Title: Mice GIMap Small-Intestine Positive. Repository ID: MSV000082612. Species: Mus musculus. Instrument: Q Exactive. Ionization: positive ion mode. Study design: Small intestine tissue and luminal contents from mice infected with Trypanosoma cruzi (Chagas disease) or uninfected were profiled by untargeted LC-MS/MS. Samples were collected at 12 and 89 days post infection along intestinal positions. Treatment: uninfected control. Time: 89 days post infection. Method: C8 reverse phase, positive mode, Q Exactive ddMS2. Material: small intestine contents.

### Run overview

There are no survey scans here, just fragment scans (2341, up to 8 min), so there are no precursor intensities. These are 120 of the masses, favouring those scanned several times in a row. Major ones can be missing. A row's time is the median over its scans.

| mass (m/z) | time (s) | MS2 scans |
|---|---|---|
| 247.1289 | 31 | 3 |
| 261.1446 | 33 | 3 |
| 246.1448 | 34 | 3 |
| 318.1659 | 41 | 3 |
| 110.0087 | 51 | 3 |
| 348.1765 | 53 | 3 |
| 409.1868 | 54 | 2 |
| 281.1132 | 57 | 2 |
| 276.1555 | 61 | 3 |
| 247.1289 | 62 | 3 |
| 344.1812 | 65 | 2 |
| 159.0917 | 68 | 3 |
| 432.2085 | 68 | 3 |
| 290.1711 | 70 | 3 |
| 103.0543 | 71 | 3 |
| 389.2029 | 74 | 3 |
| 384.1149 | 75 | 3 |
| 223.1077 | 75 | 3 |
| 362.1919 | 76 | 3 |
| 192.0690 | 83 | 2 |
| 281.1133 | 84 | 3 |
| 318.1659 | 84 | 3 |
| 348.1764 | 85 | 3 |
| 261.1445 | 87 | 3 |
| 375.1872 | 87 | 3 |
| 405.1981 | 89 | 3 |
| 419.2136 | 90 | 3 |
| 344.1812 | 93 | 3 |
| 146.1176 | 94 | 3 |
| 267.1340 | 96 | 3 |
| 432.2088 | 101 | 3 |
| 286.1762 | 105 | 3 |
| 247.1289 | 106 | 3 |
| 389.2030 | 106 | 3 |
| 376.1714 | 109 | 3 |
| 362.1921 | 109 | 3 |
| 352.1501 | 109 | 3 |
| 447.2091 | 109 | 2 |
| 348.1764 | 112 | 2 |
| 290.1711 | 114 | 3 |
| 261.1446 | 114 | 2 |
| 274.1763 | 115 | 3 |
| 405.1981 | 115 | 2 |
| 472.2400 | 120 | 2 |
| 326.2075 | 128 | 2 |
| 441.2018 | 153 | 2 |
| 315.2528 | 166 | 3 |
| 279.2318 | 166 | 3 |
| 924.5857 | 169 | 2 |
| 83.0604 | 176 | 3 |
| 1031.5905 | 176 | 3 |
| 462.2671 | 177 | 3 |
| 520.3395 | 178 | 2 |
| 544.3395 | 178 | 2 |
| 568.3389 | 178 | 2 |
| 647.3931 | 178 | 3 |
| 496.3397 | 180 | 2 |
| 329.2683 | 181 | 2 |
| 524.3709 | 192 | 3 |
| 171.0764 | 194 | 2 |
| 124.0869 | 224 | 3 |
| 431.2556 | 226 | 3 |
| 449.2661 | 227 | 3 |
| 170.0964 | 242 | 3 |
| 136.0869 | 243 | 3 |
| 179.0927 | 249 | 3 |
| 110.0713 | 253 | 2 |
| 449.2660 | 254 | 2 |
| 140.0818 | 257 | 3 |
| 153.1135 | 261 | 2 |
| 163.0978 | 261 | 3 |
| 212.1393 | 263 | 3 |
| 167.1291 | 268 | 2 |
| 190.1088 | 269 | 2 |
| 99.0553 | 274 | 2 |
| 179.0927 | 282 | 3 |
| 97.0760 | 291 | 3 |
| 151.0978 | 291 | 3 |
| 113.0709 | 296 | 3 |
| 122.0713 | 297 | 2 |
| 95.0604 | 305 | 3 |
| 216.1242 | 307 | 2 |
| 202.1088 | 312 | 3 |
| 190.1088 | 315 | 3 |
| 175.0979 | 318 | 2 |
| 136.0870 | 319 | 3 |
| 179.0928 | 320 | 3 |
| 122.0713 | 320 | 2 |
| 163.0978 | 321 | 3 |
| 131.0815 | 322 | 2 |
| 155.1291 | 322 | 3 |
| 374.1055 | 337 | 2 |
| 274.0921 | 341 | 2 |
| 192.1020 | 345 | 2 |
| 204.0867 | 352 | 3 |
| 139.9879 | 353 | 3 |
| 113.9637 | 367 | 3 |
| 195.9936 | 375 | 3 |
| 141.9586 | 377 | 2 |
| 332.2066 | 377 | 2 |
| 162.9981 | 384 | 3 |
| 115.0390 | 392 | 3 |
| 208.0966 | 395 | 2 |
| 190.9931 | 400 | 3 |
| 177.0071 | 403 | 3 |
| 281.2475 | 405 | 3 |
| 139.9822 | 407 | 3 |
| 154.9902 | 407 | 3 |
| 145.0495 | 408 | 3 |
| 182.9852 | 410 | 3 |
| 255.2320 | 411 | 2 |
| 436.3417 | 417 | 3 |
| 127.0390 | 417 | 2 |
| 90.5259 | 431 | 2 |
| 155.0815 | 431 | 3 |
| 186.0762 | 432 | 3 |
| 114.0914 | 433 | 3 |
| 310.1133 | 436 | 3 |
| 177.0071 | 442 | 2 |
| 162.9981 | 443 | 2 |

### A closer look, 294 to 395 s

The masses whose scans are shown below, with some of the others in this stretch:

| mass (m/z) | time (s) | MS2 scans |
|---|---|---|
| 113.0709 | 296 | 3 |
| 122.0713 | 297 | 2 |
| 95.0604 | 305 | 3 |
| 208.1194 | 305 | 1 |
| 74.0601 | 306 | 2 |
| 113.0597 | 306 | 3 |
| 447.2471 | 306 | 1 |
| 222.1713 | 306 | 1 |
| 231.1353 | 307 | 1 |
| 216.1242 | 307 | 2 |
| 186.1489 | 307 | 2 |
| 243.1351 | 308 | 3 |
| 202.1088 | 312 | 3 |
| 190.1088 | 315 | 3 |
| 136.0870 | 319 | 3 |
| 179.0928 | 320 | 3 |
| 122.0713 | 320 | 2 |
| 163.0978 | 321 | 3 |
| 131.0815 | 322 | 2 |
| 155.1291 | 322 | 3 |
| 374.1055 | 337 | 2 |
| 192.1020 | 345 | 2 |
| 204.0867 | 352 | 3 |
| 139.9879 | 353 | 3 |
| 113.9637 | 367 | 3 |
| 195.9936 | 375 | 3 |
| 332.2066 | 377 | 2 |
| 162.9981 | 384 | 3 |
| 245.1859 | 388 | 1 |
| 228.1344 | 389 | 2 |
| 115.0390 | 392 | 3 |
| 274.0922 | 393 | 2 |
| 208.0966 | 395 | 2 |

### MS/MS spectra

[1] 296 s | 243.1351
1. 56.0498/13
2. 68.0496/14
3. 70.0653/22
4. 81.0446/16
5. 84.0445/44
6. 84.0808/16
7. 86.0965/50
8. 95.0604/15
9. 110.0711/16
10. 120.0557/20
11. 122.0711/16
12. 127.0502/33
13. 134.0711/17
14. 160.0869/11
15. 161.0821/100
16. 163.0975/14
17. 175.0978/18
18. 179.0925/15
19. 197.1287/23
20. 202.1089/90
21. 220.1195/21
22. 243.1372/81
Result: Mass differences fit CH2O2 to 197.1287. Low-mass fragments fit 163.0975 C8H11N4+, 161.0821 C8H9N4+, 160.0869 C9H10N3+, 134.0711 C7H8N3+, 127.0502 C5H7N2O2+, 122.0711 C6H8N3+, 120.0557 C6H6N3+, 110.0711 C5H8N3+, 95.0604 C5H7N2+, 86.0965 C5H12N+, 84.0808 C5H10N+, 84.0445 C4H6NO+, 81.0446 C4H5N2+, 70.0653 C4H8N+, 68.0496 C4H6N+, 56.0498 C3H6N+. Commonly read as 110.0711 (histidine immonium), 86.0965 (leucine or isoleucine immonium), 84.0808 (lysine or pipecolate immonium), though other structures fit. Ranked ion formulas (unconfirmed): C12H15N6+ 0.50. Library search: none.

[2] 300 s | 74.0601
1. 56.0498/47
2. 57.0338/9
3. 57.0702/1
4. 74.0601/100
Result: [M+H]+ of C3H7NO; best candidate, uncertain: Aminoacetone, CC(=O)CN.
Chance of each structure for C3H7NO [M+H]+: Aminoacetone, CC(=O)CN, p=0.52 | none of these, p=0.48
Peak formulas, by exact mass: 56.0498 C3H6N+ loss of H2O | 57.0338 C3H5O+ loss of NH3 | 74.0601 precursor

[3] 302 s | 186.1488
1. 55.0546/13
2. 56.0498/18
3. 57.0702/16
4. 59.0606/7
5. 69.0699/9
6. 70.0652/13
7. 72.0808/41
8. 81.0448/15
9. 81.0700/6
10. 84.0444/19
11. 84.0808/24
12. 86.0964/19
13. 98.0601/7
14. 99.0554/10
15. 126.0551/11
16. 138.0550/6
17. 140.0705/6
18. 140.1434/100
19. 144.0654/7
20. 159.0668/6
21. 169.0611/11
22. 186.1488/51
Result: Likely formula C10H19NO2 ([M+H]+, ion C10H20NO2+).
Chance of each structure for C10H19NO2 [M+H]+: 3-methyl-2-(pent-4-enylamino)butanoic acid, C=CCCCNC(C(=O)O)C(C)C, p=0.06 | 2-(cyclopentylamino)-3-methylbutanoic acid, CC(C)C(NC1CCCC1)C(=O)O, p=0.05 | 3-methyl-2-(3-methylbut-2-enylamino)butanoic acid, CC(C)=CCNC(C(=O)O)C(C)C, p=0.04 | none of these, p=0.85
Peak formulas, by exact mass: 55.0546 C4H7+ | 56.0498 C3H6N+ | 57.0702 C4H9+ | 69.0699 C5H9+ | 70.0652 C4H8N+ | 72.0808 C4H10N+ | 81.0700 C6H9+ | 84.0444 C4H6NO+ | 84.0808 C5H10N+ | 86.0964 C5H12N+ | 98.0601 C5H8NO+ loss of C5H12O | 140.1434 C9H18N+ loss of CH2O2 | 186.1488 precursor

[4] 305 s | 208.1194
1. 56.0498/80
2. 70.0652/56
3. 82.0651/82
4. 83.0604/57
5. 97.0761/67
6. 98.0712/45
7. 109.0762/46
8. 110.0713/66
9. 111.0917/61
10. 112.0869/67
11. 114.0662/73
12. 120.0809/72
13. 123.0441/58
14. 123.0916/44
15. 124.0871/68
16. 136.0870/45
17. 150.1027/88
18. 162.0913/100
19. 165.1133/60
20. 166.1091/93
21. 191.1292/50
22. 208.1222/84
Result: Mass differences fit C2H2O to 166.1091, HNCO to 165.1133. Low-mass fragments fit 166.1091 C7H12N5+, 165.1133 C8H13N4+, 150.1027 C8H12N3+, 136.0870 C7H10N3+, 124.0871 C6H10N3+, 123.0916 C7H11N2+, 114.0662 C4H8N3O+, 112.0869 C5H10N3+, 111.0917 C6H11N2+, 110.0713 C5H8N3+, 109.0762 C6H9N2+, 98.0712 C4H8N3+, 97.0761 C5H9N2+, 83.0604 C4H7N2+, 70.0652 C4H8N+, 56.0498 C3H6N+. Commonly read as 110.0713 (histidine immonium), 70.0652 (proline immonium), though other structures fit. No formula scored well. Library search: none.

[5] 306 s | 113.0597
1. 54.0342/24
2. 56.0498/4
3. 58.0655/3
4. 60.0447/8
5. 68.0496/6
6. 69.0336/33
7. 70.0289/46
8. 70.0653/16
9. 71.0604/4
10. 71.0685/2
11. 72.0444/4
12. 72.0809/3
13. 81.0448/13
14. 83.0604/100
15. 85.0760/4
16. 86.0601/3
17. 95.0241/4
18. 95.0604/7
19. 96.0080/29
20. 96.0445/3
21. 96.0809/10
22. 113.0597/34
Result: Low-mass fragments fit 83.0604 C4H7N2+, 81.0448 C4H5N2+, 70.0289 C3H4NO+, 69.0336 C4H5O+, 68.0496 C4H6N+, 54.0342 C3H4N+. No formula scored well. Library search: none.

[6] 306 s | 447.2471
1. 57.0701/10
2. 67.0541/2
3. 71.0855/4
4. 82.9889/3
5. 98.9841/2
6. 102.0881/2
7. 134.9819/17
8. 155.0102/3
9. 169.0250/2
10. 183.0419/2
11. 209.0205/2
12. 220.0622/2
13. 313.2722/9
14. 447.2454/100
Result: Low-mass fragments fit 71.0855 C5H11+, 67.0541 C5H7+, 57.0701 C4H9+. No formula scored well. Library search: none.

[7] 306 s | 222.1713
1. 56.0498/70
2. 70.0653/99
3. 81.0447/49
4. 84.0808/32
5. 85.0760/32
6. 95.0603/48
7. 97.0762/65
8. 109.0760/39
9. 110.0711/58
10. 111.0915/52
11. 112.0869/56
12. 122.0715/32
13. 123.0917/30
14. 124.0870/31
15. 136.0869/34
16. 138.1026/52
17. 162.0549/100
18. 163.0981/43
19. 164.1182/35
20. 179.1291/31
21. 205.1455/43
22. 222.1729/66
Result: Mass differences fit NH3 to 205.1455, C3H9N to 163.0981. Low-mass fragments fit 164.1182 C9H14N3+, 163.0981 C8H11N4+, 138.1026 C7H12N3+, 136.0869 C7H10N3+, 124.0870 C6H10N3+, 123.0917 C7H11N2+, 122.0715 C6H8N3+, 112.0869 C5H10N3+, 111.0915 C6H11N2+, 110.0711 C5H8N3+, 109.0760 C6H9N2+, 97.0762 C5H9N2+, 95.0603 C5H7N2+, 85.0760 C4H9N2+, 81.0447 C4H5N2+. Commonly read as 110.0711 (histidine immonium), though other structures fit. No formula scored well. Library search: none.

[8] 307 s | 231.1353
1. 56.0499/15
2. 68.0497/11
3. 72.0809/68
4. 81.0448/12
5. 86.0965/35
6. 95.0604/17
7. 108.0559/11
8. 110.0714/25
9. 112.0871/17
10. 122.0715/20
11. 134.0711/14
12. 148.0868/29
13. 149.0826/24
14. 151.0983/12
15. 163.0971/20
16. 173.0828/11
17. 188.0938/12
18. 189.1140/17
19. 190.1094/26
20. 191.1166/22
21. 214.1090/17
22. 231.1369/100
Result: Mass differences fit NH3 to 214.1090. Ranked ion formulas (unconfirmed): C11H15N6+ 0.72. Under C11H15N6+: fragments: 214.1090 C11H12N5+, 190.1094 C9H12N5+, 189.1140 C10H13N4+, 188.0938 C9H10N5+, 173.0828 C9H9N4+, 163.0971 C8H11N4+, 151.0983 C7H11N4+, 149.0826 C7H9N4+, 148.0868 C8H10N3+, 134.0711 C7H8N3+, 122.0715 C6H8N3+, 112.0871 C5H10N3+, 110.0714 C5H8N3+, 108.0559 C5H6N3+, 95.0604 C5H7N2+, 86.0965 C5H12N+, 81.0448 C4H5N2+, 72.0809 C4H10N+, 68.0497 C4H6N+, 56.0499 C3H6N+. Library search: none.

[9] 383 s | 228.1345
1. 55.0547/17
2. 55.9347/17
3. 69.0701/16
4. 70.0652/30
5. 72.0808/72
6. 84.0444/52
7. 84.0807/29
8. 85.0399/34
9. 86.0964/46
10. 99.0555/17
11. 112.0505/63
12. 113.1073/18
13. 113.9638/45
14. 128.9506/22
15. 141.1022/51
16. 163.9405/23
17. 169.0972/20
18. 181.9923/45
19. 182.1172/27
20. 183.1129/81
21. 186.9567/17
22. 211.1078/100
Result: Composition C10H18N3O3+; not identified further. Likely class: Carboxylic acids and derivatives.
Chance of each structure for C10H17N3O3 [M+H]+: Cordycedipeptide A, CCC(C)C1NC(=O)C(CC(N)=O)NC1=O, p=0.10 | CC(C)C1NC(=O)C(CCC(N)=O)NC1=O (in silico), p=0.09 | CC(C)CC1NC(=O)C(CC(N)=O)NC1=O, p=0.07 | none of these, p=0.74
Peak formulas, by exact mass: 55.0547 C4H7+ | 69.0701 C5H9+ | 70.0652 C4H8N+ | 72.0808 C4H10N+ | 84.0444 C4H6NO+ | 84.0807 C5H10N+ | 85.0399 C3H5N2O+ | 86.0964 C5H12N+ | 99.0555 C4H7N2O+ | 112.0505 C4H6N3O+ | 113.1073 C6H13N2+ | 141.1022 C7H13N2O+ loss of C3H5NO2 | 169.0972 C8H13N2O2+ loss of C2H5NO | 183.1129 C9H15N2O2+ loss of CH3NO | 211.1078 C10H15N2O3+ loss of NH3

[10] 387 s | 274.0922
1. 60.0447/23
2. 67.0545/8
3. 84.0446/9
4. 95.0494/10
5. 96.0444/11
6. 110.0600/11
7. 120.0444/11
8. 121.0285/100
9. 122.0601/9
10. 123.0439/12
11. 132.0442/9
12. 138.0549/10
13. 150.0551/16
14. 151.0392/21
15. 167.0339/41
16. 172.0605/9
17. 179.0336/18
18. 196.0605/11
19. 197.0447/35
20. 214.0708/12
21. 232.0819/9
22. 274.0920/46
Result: Composition C11H16NO7+; not identified further. Likely class: Organooxygen compounds.
Peak formulas, by exact mass: 60.0447 C2H6NO+ | 67.0545 C5H7+ | 84.0446 C4H6NO+ | 95.0494 C6H7O+ | 96.0444 C5H6NO+ | 110.0600 C6H8NO+ | 120.0444 C7H6NO+ | 121.0285 C7H5O2+ | 122.0601 C7H8NO+ | 123.0439 C7H7O2+ | 132.0442 C8H6NO+ | 138.0549 C7H8NO2+ | 150.0551 C8H8NO2+ | 151.0392 C8H7O3+ | 167.0339 C8H7O4+ | 172.0605 C7H10NO4+ | 179.0336 C9H7O4+ | 196.0605 C9H10NO4+ loss of C2H6O3 | 197.0447 C9H9O5+ loss of C2H7NO2 | 214.0708 C9H12NO5+ loss of C2H4O2 | 232.0819 C9H14NO6+ loss of C2H2O | 274.0920 precursor

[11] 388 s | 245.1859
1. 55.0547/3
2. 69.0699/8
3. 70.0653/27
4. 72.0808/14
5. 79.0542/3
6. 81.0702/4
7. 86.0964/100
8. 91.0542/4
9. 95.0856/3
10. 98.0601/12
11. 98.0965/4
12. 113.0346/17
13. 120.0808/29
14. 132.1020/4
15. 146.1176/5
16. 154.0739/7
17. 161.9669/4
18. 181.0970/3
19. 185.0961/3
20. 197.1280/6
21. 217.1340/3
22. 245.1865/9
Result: Formula C12H24N2O3, ion [M+H]+. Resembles H-Leu-Ile-OH (CCC(C)C(NC(=O)C(N)CC(C)C)C(=O)O) but not peak for peak; possibly an isomer. (Organic acids and derivatives > Carboxylic acids and derivatives).
Peak formulas, by exact mass: 55.0547 C4H7+ | 69.0699 C5H9+ | 70.0653 C4H8N+ | 72.0808 C4H10N+ | 86.0964 C5H12N+ | 120.0808 C8H10N+ | 132.1020 C6H14NO2+ | 146.1176 C7H16NO2+ loss of C5H9NO | 245.1865 precursor

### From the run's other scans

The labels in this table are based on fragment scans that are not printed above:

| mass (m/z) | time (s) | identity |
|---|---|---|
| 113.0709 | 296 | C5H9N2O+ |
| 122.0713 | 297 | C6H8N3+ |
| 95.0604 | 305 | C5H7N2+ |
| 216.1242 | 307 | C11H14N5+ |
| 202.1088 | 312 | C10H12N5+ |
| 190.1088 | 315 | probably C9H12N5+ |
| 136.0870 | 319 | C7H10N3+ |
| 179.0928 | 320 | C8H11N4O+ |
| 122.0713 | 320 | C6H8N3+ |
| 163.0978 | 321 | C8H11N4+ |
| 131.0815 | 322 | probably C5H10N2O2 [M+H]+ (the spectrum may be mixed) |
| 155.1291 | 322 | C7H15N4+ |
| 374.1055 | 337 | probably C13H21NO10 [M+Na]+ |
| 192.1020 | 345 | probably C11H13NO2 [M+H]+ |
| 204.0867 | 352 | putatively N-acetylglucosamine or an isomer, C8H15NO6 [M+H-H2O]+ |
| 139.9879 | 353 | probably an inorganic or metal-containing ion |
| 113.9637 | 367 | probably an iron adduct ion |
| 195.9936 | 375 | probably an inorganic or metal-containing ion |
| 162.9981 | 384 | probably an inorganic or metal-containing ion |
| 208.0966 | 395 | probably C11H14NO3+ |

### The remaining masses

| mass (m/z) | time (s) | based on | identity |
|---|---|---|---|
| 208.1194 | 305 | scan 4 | no label |
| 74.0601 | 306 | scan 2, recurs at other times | tentatively Aminoacetone, C3H7NO [M+H]+ (perhaps background, or a peak's tail) |
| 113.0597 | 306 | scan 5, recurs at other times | no label (perhaps background, or a peak's tail) |
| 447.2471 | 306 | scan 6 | no label |
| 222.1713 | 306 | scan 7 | no label |
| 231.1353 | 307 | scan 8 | no label |
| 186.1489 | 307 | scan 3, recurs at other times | probably C10H19NO2 [M+H]+ (perhaps background, or a peak's tail) |
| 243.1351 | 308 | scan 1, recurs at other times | no label (perhaps background, or a peak's tail) |
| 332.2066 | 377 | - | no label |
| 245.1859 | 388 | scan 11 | tentatively H-Leu-Ile-OH or an isomer, C12H24N2O3 [M+H]+ |
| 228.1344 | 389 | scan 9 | C10H18N3O3+ |
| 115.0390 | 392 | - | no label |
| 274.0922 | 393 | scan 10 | C11H16NO7+ |